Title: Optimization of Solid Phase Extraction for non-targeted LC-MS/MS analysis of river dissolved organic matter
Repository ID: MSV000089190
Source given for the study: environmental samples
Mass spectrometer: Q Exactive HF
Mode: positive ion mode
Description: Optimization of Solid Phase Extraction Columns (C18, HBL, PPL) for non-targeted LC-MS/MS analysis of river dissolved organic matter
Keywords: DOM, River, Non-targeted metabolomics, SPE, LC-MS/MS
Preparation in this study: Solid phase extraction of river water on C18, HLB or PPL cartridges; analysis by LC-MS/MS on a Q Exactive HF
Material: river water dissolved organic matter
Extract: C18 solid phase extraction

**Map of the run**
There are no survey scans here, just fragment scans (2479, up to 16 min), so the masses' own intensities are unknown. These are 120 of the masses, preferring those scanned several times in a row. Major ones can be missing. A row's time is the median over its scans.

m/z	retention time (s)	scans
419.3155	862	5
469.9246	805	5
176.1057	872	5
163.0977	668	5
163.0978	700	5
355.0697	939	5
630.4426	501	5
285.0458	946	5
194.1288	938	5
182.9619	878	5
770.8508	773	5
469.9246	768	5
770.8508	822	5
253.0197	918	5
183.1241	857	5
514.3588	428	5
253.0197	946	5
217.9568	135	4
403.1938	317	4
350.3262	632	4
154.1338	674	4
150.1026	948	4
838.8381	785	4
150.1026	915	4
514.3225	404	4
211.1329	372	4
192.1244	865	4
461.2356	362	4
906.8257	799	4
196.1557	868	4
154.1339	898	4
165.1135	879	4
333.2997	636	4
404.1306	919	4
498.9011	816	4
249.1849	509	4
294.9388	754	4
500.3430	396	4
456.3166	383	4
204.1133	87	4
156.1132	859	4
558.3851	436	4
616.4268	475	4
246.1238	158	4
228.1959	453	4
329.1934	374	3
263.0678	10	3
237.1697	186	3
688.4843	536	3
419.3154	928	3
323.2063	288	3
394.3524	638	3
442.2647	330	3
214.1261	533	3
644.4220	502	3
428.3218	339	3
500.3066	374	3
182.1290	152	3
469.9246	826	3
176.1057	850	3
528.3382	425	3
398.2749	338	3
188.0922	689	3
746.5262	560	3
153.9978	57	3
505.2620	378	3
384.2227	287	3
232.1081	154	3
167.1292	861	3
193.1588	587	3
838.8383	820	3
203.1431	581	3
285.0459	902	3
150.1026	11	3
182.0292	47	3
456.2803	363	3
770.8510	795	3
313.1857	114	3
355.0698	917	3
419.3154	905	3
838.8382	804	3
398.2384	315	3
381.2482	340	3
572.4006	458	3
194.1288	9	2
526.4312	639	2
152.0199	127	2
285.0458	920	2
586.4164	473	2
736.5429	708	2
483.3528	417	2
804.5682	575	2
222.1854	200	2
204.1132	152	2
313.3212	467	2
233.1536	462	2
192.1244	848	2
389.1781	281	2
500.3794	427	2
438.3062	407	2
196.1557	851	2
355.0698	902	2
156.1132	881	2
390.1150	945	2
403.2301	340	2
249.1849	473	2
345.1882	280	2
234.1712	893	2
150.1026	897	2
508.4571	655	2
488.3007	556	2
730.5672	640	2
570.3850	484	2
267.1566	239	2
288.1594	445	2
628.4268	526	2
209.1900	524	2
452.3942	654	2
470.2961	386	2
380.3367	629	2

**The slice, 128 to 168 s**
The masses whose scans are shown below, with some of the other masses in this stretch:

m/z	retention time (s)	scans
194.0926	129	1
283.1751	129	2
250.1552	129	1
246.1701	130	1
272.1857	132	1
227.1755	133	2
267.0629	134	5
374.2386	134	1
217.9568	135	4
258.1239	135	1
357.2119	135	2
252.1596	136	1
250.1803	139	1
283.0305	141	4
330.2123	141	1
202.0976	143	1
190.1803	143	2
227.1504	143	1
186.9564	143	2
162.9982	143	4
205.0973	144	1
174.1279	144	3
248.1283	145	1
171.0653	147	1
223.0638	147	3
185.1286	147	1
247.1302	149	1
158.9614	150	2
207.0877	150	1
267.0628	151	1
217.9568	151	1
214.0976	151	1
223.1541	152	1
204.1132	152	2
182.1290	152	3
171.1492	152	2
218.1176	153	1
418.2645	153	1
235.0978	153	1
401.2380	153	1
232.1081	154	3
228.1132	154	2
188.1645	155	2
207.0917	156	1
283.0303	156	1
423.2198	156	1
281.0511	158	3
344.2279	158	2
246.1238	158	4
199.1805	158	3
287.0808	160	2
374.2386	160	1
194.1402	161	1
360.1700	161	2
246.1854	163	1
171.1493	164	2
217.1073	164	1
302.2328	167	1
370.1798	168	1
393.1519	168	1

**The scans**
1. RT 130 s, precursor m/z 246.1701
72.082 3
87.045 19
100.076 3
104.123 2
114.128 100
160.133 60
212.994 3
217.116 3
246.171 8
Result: Composition C12H24NO4+; not identified further. Estimated probability 1.00. Likely class: Carboxylic acids and derivatives.
Peaks: 87.045 = C4H7O2+; 114.128 = C7H16N+; 160.133 = C8H18NO2+ (C4H6O2 lost); 246.171 = C12H24NO4+ (precursor)

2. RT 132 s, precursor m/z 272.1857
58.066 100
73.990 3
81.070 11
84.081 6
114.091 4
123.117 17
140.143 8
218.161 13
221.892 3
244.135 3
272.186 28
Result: Likely formula C14H25NO4 ([M+H]+, ion C14H26NO4+). Estimated probability 0.96. Likely class: Fatty Acyls.
Ranked candidates for C14H25NO4 [M+H]+: COC(=O)CCC(=O)OC1CC(C)(C)NC(C)(C)C1 (0.25); CC1(C)CC(OC(=O)CCCC(=O)O)CC(C)(C)N1 (0.23); CC(CC(=O)OC1CC(C)(C)NC(C)(C)C1)C(=O)O (0.04); something else (0.48)
Peaks: 58.066 = C3H8N+; 81.070 = C6H9+; 84.081 = C5H10N+; 123.117 = C9H15+; 140.143 = C9H18N+; 272.186 = C14H26NO4+ (precursor)

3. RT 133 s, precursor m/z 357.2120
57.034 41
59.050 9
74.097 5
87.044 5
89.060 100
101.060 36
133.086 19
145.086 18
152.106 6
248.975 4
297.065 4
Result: Likely formula C15H32O9 ([M+H]+, ion C15H33O9+). Estimated probability 0.99. Likely class: Glycerolipids.
Ranked candidates for C15H32O9 [M+H]+: 1,3-bis[2-[2-(2-hydroxyethoxy)ethoxy]ethoxy]propan-2-ol, OCCOCCOCCOCC(O)COCCOCCOCCO (0.16); something else (0.84)
Peaks: 57.034 = C3H5O+; 59.050 = C3H7O+; 87.044 = C4H7O2+; 89.060 = C4H9O2+; 101.060 = C5H9O2+; 133.086 = C6H13O3+; 145.086 = C7H13O3+

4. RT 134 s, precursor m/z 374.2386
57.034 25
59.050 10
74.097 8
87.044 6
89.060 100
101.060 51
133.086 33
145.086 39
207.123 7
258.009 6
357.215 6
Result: Comes out with scan 3, and the two masses fit one molecule, C15H32O9, as [M+H]+ there and [M+NH4]+ here. [M+NH4]+ of C15H32O9; a weak lead is 1,3-bis[2-[2-(2-hydroxyethoxy)ethoxy]ethoxy]propan-2-ol, OCCOCCOCCOCC(O)COCCOCCOCCO or something close to it. Estimated probability 0.50. Likely class: Glycerolipids.
Ranked candidates for C15H32O9 [M+NH4]+: 1,3-bis[2-[2-(2-hydroxyethoxy)ethoxy]ethoxy]propan-2-ol, OCCOCCOCCOCC(O)COCCOCCOCCO (0.32); OCCOCCOCC(COCCOCCO)OCCOCCO (0.07); OCCOCCOCCOCCOCCOCCOCC(O)CO (0.04); something else (0.57)
Peaks: 57.034 = C3H5O+; 59.050 = C3H7O+; 87.044 = C4H7O2+; 89.060 = C4H9O2+; 101.060 = C5H9O2+; 133.086 = C6H13O3+; 145.086 = C7H13O3+

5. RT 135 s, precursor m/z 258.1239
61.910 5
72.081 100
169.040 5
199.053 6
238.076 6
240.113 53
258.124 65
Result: Likely formula C14H15N3O2 ([M+H]+, ion C14H16N3O2+). Estimated probability 0.93.
Peaks: 72.081 = C4H10N+; 240.113 = C14H14N3O+ (H2O lost); 258.124 = C14H16N3O2+ (precursor)

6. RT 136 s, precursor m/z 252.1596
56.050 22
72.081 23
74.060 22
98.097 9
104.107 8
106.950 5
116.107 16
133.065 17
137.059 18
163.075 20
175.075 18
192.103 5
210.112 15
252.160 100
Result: Likely formula C14H21NO3 ([M+H]+, ion C14H22NO3+). Estimated probability 0.98. Likely class: Organooxygen compounds.
Ranked candidates for C14H21NO3 [M+H]+: 1-[4-[2-hydroxy-3-(propan-2-ylamino)propoxy]phenyl]ethanone, CC(=O)c1ccc(OCC(O)CNC(C)C)cc1 (0.43); something else (0.57)
Peaks: 56.050 = C3H6N+; 72.081 = C4H10N+; 74.060 = C3H8NO+; 98.097 = C6H12N+; 104.107 = C5H14NO+; 116.107 = C6H14NO+; 133.065 = C9H9O+; 137.059 = C8H9O2+; 163.075 = C10H11O2+ (C4H11NO lost); 192.103 = C11H14NO2+ (C3H8O lost); 210.112 = C11H16NO3+ (C3H6 lost); 252.160 = C14H22NO3+ (precursor)

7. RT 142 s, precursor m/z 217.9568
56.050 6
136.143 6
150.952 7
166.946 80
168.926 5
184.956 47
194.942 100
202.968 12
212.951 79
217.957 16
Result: Likely inorganic or metal-containing ion. Estimated probability 0.80.

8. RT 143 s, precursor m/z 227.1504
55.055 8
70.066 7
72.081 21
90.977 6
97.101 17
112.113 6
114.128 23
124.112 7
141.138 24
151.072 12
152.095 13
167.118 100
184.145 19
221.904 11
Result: Likely formula C10H18N4O2 ([M+H]+, ion C10H19N4O2+). Estimated probability 0.94.
Peaks: 55.055 = C4H7+; 70.066 = C4H8N+; 72.081 = C4H10N+; 97.101 = C7H13+; 112.113 = C7H14N+; 114.128 = C7H16N+; 124.112 = C8H14N+; 141.138 = C8H17N2+ (C2H2N2O2 lost); 152.095 = C8H12N2O+•; 167.118 = C9H15N2O+ (CH4N2O lost); 184.145 = C9H18N3O+ (HNCO lost)

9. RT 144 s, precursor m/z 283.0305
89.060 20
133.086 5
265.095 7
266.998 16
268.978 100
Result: Likely inorganic or metal-containing ion. A better scan would help confirm this. Estimated probability 0.78.

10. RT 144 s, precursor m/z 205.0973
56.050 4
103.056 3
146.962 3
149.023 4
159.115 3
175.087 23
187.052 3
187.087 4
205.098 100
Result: Likely formula C11H12N2O2 ([M+H]+, ion C11H13N2O2+). Estimated probability 0.89.
Peaks: 56.050 = C3H6N+; 175.087 = C10H11N2O+ (CH2O lost); 187.087 = C11H11N2O+ (H2O lost); 205.098 = C11H13N2O2+ (precursor)

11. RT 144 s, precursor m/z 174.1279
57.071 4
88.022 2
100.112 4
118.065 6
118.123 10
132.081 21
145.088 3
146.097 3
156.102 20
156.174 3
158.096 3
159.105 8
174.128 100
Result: [M+H]+ of C12H15N; best candidate, uncertain: 2,2,4-Trimethyl-1,2-dihydroquinoline, CC1=CC(C)(C)Nc2ccccc21. Estimated probability 0.57.
Ranked candidates for C12H15N [M+H]+: 2,2,4-Trimethyl-1,2-dihydroquinoline, CC1=CC(C)(C)Nc2ccccc21 (0.57); 3-(2-methylpropyl)-1H-indole, CC(C)Cc1c[nH]c2ccccc12 (0.07); 3-butyl-1H-indole, CCCCc1c[nH]c2ccccc12 (0.04); something else (0.32)
Peaks: 57.071 = C4H9+; 118.065 = C8H8N+ (C4H8 lost); 132.081 = C9H10N+ (C3H6 lost); 145.088 = C10H11N+•; 146.097 = C10H12N+ (C2H4 lost); 158.096 = C11H12N+ (CH4 lost); 159.105 = C11H13N+•; 174.128 = C12H16N+ (precursor)

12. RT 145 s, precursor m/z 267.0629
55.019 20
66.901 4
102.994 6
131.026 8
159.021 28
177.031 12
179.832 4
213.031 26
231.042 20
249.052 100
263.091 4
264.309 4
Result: [M+H]+ of C9H15O7P; best candidate, uncertain: 3-[bis(2-carboxyethyl)phosphoryl]propanoic acid, O=C(O)CCP(=O)(CCC(=O)O)CCC(=O)O. Estimated probability 0.55. Likely class: Carboxylic acids and derivatives.
Ranked candidates for C9H15O7P [M+H]+: 3-[bis(2-carboxyethyl)phosphoryl]propanoic acid, O=C(O)CCP(=O)(CCC(=O)O)CCC(=O)O (0.55); something else (0.45)
Peaks: 55.019 = C3H3O+; 159.021 = C6H8O3P+; 177.031 = C6H10O4P+ (C3H6O3 lost); 213.031 = C9H10O4P+ (3 H2O lost); 231.042 = C9H12O5P+ (2 H2O lost); 249.052 = C9H14O6P+ (H2O lost)

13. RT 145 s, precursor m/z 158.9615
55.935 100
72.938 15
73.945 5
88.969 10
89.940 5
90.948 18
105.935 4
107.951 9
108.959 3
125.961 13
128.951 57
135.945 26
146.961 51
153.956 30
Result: Likely salt cluster ion. Estimated probability 0.80.

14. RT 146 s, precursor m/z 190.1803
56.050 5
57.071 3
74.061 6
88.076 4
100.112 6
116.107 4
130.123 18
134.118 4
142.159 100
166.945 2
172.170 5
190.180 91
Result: Likely formula C10H23NO2 ([M+H]+, ion C10H24NO2+). Estimated probability 0.78. Likely class: Organonitrogen compounds.
Ranked candidates for C10H23NO2 [M+H]+: N-butyl-N-(2-hydroxyethyl)butan-1-amine oxide, CCCC[N+]([O-])(CCO)CCCC (in silico) (0.08); 2-(dibutylamino)ethane-1,1-diol, CCCCN(CCCC)CC(O)O (0.04); something else (0.88)
Peaks: 56.050 = C3H6N+; 74.061 = C3H8NO+; 88.076 = C4H10NO+; 100.112 = C6H14N+ (C4H10O2 lost); 116.107 = C6H14NO+ (C4H10O lost); 130.123 = C7H16NO+ (C3H8O lost); 142.159 = C9H20N+ (CH4O2 lost); 172.170 = C10H22NO+ (H2O lost); 190.180 = C10H24NO2+ (precursor)

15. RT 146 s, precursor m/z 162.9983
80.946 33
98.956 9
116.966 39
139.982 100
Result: Likely inorganic or metal-containing ion. Estimated probability 0.80.

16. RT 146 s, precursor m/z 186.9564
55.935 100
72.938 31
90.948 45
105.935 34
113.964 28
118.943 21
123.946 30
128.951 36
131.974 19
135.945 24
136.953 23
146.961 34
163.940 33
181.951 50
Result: Likely inorganic or metal-containing ion. Estimated probability 0.80.

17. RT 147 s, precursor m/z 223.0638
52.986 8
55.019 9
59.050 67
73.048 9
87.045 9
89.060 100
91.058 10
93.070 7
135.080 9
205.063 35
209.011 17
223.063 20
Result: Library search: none. No formula scored well. Fragments with one fitting formula: 93.070 C7H9+, 89.060 C4H9O2+. Possible markers: 89.060 (polyethylene glycol unit).

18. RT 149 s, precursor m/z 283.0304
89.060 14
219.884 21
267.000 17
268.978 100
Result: Likely inorganic or metal-containing ion. A better scan would help confirm this. Estimated probability 0.78.

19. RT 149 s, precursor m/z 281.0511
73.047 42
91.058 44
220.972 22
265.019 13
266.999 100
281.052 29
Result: Likely siloxane background ion. Estimated probability 0.95.

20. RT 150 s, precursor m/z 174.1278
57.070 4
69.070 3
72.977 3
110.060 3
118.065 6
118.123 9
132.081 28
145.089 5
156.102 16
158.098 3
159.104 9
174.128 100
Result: [M+H]+ of C12H15N; best candidate, uncertain: 2,2,4-Trimethyl-1,2-dihydroquinoline, CC1=CC(C)(C)Nc2ccccc21. Estimated probability 0.57.
Ranked candidates for C12H15N [M+H]+: 2,2,4-Trimethyl-1,2-dihydroquinoline, CC1=CC(C)(C)Nc2ccccc21 (0.57); 3-(2-methylpropyl)-1H-indole, CC(C)Cc1c[nH]c2ccccc12 (0.07); 3-butyl-1H-indole, CCCCc1c[nH]c2ccccc12 (0.04); something else (0.32)
Peaks: 57.070 = C4H9+; 69.070 = C5H9+; 118.065 = C8H8N+ (C4H8 lost); 132.081 = C9H10N+ (C3H6 lost); 145.089 = C10H11N+•; 159.104 = C11H13N+•; 174.128 = C12H16N+ (precursor)

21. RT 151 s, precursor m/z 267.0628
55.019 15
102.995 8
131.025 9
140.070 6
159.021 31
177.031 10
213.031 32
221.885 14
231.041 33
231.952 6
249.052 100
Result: [M+H]+ of C9H15O7P; best candidate, uncertain: 3-[bis(2-carboxyethyl)phosphoryl]propanoic acid, O=C(O)CCP(=O)(CCC(=O)O)CCC(=O)O. Estimated probability 0.55. Likely class: Carboxylic acids and derivatives.
Ranked candidates for C9H15O7P [M+H]+: 3-[bis(2-carboxyethyl)phosphoryl]propanoic acid, O=C(O)CCP(=O)(CCC(=O)O)CCC(=O)O (0.55); something else (0.45)
Peaks: 55.019 = C3H3O+; 159.021 = C6H8O3P+; 177.031 = C6H10O4P+ (C3H6O3 lost); 213.031 = C9H10O4P+ (3 H2O lost); 231.041 = C9H12O5P+ (2 H2O lost); 249.052 = C9H14O6P+ (H2O lost)

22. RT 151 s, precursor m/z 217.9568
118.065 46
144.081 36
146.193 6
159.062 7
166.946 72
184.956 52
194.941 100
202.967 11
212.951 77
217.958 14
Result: Likely inorganic or metal-containing ion. Estimated probability 0.80.

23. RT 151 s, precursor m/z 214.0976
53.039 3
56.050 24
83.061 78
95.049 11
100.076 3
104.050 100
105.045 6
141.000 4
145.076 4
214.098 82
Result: Composition C12H12N3O+; not identified further. Estimated probability 0.99. Likely class: Azoles.
Peaks: 56.050 = C3H6N+; 83.061 = C4H7N2+; 95.049 = C6H7O+; 104.050 = C7H6N+; 105.045 = C6H5N2+; 214.098 = C12H12N3O+ (precursor)

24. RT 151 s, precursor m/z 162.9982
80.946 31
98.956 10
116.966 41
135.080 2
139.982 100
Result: Likely inorganic or metal-containing ion. Estimated probability 0.80.

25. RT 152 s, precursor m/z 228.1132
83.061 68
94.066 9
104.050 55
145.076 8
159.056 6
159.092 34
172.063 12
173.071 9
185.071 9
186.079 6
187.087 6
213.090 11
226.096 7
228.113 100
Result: Composition C13H14N3O+; not identified further. Estimated probability 1.00.
Peaks: 83.061 = C4H7N2+; 94.066 = C6H8N+; 104.050 = C7H6N+; 145.076 = C9H9N2+ (C4H5NO lost); 159.056 = C9H7N2O+ (C4H7N lost); 159.092 = C10H11N2+ (C3H3NO lost); 172.063 = C10H8N2O+•; 173.071 = C10H9N2O+ (C3H5N lost); 185.071 = C11H9N2O+ (C2H5N lost); 187.087 = C11H11N2O+ (C2H3N lost); 213.090 = C12H11N3O+•; 228.113 = C13H14N3O+ (precursor)

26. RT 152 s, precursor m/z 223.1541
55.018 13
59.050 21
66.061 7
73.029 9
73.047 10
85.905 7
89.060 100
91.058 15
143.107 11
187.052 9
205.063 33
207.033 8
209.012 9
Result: Likely formula C10H22O5 ([M+H]+, ion C10H23O5+). Estimated probability 0.96. Likely class: Organooxygen compounds.
Ranked candidates for C10H22O5 [M+H]+: Tetraglyme, COCCOCCOCCOCCOC (0.10); something else (0.90)
Peaks: 55.018 = C3H3O+; 59.050 = C3H7O+; 73.029 = C3H5O2+; 89.060 = C4H9O2+; 143.107 = C8H15O2+

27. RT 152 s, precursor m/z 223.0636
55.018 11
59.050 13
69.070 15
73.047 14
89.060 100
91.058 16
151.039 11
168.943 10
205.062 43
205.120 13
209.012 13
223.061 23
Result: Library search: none. No formula scored well. Fragments with one fitting formula: 89.060 C4H9O2+, 69.070 C5H9+, 55.018 C3H3O+. Possible markers: 89.060 (polyethylene glycol unit).

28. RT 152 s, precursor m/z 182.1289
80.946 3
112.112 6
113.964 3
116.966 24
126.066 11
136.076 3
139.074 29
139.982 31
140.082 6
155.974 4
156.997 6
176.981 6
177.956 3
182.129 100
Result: Likely formula C9H15N3O ([M+H]+, ion C9H16N3O+).

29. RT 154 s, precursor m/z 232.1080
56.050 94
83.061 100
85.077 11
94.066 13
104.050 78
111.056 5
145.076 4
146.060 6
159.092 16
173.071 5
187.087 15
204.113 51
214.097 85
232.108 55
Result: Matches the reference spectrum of 4-Formylaminoantipyrine. Formula C12H13N3O2, ion [M+H]+, structure n1(-c2ccccc2)c(=O)c(NC=O)c(C)n1C. Belongs to Organoheterocyclic compounds > Azoles.
Peaks: 56.050 = C3H6N+; 83.061 = C4H7N2+; 85.077 = C4H9N2+; 94.066 = C6H8N+; 104.050 = C7H6N+; 111.056 = C5H7N2O+; 145.076 = C9H9N2+ (C3H5NO2 lost); 146.060 = C9H8NO+ (C3H6N2O lost); 159.092 = C10H11N2+ (C2H3NO2 lost); 173.071 = C10H9N2O+ (C2H5NO lost); 187.087 = C11H11N2O+ (CH3NO lost); 204.113 = C11H14N3O+ (CO lost); 214.097 = C12H12N3O+ (H2O lost); 232.108 = C12H14N3O2+ (precursor)

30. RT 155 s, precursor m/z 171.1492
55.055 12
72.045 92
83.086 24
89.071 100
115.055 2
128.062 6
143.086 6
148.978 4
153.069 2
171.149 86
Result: Likely formula C9H18N2O ([M+H]+, ion C9H19N2O+). Estimated probability 0.90.
Ranked candidates for C9H18N2O [M+H]+: 3-Cyclohexyl-1,1-dimethylurea, CN(C)C(=O)NC1CCCCC1 (0.24); something else (0.76)
Peaks: 55.055 = C4H7+; 72.045 = C3H6NO+ (C6H13N lost); 83.086 = C6H11+ (C3H8N2O lost); 89.071 = C3H9N2O+ (C6H10 lost); 171.149 = C9H19N2O+ (precursor)

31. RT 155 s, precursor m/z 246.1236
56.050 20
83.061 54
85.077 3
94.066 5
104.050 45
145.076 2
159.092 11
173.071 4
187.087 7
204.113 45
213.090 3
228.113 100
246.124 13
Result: Neutral formula C13H15N3O2 ([M+H]+); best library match 4-Acetamidoantipyrine, SMILES CC(=O)Nc1c(C)n(C)n(-c2ccccc2)c1=O. Belongs to Azoles.
Peaks: 56.050 = C3H6N+; 83.061 = C4H7N2+; 85.077 = C4H9N2+; 94.066 = C6H8N+; 104.050 = C7H6N+; 145.076 = C9H9N2+; 159.092 = C10H11N2+ (C3H5NO2 lost); 173.071 = C10H9N2O+ (C3H7NO lost); 187.087 = C11H11N2O+ (C2H5NO lost); 204.113 = C11H14N3O+ (C2H2O lost); 228.113 = C13H14N3O+ (H2O lost); 246.124 = C13H16N3O2+ (precursor)

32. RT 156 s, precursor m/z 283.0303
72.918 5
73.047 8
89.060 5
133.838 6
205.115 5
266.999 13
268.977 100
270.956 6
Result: Likely inorganic or metal-containing ion. Estimated probability 0.80.

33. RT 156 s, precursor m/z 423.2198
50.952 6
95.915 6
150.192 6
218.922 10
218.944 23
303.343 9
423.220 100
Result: Composition C17H36NaO10+; not identified further. This ion alone may not settle the call.

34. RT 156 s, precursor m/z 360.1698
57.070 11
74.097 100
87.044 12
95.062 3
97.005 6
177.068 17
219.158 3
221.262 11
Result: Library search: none. No formula scored well. Fragments with one fitting formula: 87.044 C4H7O2+, 57.070 C4H9+.

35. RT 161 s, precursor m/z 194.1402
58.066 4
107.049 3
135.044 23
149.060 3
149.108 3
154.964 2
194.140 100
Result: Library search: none. No formula scored well. Fragments with one fitting formula: 149.108 C9H13N2+.

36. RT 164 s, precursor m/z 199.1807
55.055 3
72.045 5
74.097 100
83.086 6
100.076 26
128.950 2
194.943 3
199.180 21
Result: Likely formula C11H22N2O ([M+H]+, ion C11H23N2O+). Estimated probability 0.96. Likely class: Organic carbonic acids and derivatives.
Ranked candidates for C11H22N2O [M+H]+: 3-cyclohexyl-1,1-diethylurea, CCN(CC)C(=O)NC1CCCCC1 (0.20); something else (0.80)
Peaks: 72.045 = C3H6NO+; 74.097 = C4H12N+; 83.086 = C6H11+; 100.076 = C5H10NO+ (C6H13N lost); 199.180 = C11H23N2O+ (precursor)

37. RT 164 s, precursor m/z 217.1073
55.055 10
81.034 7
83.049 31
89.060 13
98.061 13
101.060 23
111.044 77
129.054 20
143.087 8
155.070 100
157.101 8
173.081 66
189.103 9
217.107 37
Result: [M+H]+ of C10H16O5; best candidate, uncertain: Lactone G (AA-DEG), O=C1CCCCC(=O)OCCOCCO1. Estimated probability 0.60.
Ranked candidates for C10H16O5 [M+H]+: Lactone G (AA-DEG), O=C1CCCCC(=O)OCCOCCO1 (0.60); something else (0.40)
Peaks: 55.055 = C4H7+; 81.034 = C5H5O+; 83.049 = C5H7O+; 89.060 = C4H9O2+; 101.060 = C5H9O2+; 111.044 = C6H7O2+; 129.054 = C6H9O3+ (C4H8O2 lost); 155.070 = C8H11O3+ (C2H6O2 lost); 173.081 = C8H13O4+ (C2H4O lost); 217.107 = C10H17O5+ (precursor)

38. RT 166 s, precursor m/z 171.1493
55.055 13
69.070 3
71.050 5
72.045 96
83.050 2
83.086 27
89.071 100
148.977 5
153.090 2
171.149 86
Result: Likely formula C9H18N2O ([M+H]+, ion C9H19N2O+). Estimated probability 0.90.
Ranked candidates for C9H18N2O [M+H]+: 3-Cyclohexyl-1,1-dimethylurea, CN(C)C(=O)NC1CCCCC1 (0.24); something else (0.76)
Peaks: 55.055 = C4H7+; 71.050 = C4H7O+; 72.045 = C3H6NO+ (C6H13N lost); 83.086 = C6H11+ (C3H8N2O lost); 89.071 = C3H9N2O+ (C6H10 lost); 171.149 = C9H19N2O+ (precursor)

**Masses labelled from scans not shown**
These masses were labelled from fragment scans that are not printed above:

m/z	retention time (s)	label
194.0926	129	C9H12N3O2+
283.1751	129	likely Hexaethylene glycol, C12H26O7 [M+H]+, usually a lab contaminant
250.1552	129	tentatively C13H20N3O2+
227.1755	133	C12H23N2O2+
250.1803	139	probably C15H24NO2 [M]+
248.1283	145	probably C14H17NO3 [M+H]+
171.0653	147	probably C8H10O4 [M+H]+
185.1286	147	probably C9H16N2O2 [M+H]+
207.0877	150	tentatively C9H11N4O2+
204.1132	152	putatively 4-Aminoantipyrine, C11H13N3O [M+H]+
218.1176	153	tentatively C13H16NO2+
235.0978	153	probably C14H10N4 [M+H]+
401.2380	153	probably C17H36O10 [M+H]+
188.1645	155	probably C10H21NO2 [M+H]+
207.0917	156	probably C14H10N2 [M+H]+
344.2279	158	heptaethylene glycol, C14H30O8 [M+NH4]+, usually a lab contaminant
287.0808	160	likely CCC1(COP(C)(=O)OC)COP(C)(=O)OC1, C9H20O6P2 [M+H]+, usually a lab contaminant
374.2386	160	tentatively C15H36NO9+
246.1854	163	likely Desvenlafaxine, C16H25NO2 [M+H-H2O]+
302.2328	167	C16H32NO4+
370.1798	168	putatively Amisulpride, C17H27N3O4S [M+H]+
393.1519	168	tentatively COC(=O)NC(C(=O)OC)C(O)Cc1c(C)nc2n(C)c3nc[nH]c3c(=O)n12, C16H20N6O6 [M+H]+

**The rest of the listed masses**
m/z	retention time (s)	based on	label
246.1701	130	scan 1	C12H24NO4+
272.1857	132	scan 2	probably C14H25NO4 [M+H]+
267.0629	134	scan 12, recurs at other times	tentatively 3-[bis(2-carboxyethyl)phosphoryl]propanoic acid, C9H15O7P [M+H]+ (perhaps background, or a peak's tail)
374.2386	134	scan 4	tentatively 1,3-bis[2-[2-(2-hydroxyethoxy)ethoxy]ethoxy]propan-2-ol or an isomer, C15H32O9 [M+NH4]+, usually a lab contaminant
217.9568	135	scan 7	probably an inorganic or metal-containing ion
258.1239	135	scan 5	probably C14H15N3O2 [M+H]+
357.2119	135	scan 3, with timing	probably [M+H]+ of the molecule that gives 374.2386 (C15H32O9), usually a lab contaminant
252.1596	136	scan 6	probably C14H21NO3 [M+H]+
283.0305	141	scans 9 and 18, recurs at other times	probably an inorganic or metal-containing ion (perhaps background, or a peak's tail)
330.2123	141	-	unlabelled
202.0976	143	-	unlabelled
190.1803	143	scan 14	probably C10H23NO2 [M+H]+
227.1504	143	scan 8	probably C10H18N4O2 [M+H]+
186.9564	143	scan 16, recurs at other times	probably an inorganic or metal-containing ion (perhaps background, or a peak's tail)
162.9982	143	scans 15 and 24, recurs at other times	probably an inorganic or metal-containing ion (perhaps background, or a peak's tail)
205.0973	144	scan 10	probably C11H12N2O2 [M+H]+
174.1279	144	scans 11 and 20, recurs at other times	tentatively 2,2,4-Trimethyl-1,2-dihydroquinoline, C12H15N [M+H]+, usually a lab contaminant (perhaps background, or a peak's tail)
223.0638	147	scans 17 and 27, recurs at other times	unlabelled (perhaps background, or a peak's tail)
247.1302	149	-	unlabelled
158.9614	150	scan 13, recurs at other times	probably a salt cluster ion (perhaps background, or a peak's tail)
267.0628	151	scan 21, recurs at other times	tentatively 3-[bis(2-carboxyethyl)phosphoryl]propanoic acid, C9H15O7P [M+H]+ (perhaps background, or a peak's tail)
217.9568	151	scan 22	probably an inorganic or metal-containing ion
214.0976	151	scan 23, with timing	probably [M+H-H2O]+ of the molecule that gives 232.1081 (putatively 4-Formylaminoantipyrine)
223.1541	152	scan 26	probably C10H22O5 [M+H]+
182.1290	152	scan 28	probably C9H15N3O [M+H]+
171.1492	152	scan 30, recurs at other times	probably C9H18N2O [M+H]+ (perhaps background, or a peak's tail)
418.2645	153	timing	probably [M+NH4]+ of the molecule that gives 401.2380 (C17H36O10)
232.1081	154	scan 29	putatively 4-Formylaminoantipyrine, C12H13N3O2 [M+H]+
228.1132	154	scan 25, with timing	probably [M+H-H2O]+ of the molecule that gives 246.1238 (putatively 4-Acetamidoantipyrine)
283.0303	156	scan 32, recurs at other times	probably an inorganic or metal-containing ion (perhaps background, or a peak's tail)
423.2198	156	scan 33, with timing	probably [M+Na]+ of the molecule that gives 401.2380 (C17H36O10)
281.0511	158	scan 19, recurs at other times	probably a siloxane background ion (perhaps background, or a peak's tail)
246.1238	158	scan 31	putatively 4-Acetamidoantipyrine, C13H15N3O2 [M+H]+
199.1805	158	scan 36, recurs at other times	probably C11H22N2O [M+H]+ (perhaps background, or a peak's tail)
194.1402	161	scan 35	unlabelled
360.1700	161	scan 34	unlabelled
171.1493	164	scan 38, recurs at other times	probably C9H18N2O [M+H]+ (perhaps background, or a peak's tail)
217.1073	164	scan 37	tentatively Lactone G (AA-DEG), C10H16O5 [M+H]+, usually a lab contaminant

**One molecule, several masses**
- At 134 s, 2 masses probably come from one molecule, tentatively 1,3-bis[2-[2-(2-hydroxyethoxy)ethoxy]ethoxy]propan-2-ol or an isomer (C15H32O9), usually a lab contaminant: 374.2386 [M+NH4]+ and 357.2119 [M+H]+.
- At 153 s, 3 masses probably come from one molecule, C17H36O10: 401.2380 [M+H]+, 423.2198 [M+Na]+ and 418.2645 [M+NH4]+.
- At 154 s, 2 masses probably come from one molecule, putatively 4-Formylaminoantipyrine (C12H13N3O2): 232.1081 [M+H]+ and 214.0976 [M+H-H2O]+.
- At 158 s, 2 masses probably come from one molecule, putatively 4-Acetamidoantipyrine (C13H15N3O2): 246.1238 [M+H]+ and 228.1132 [M+H-H2O]+.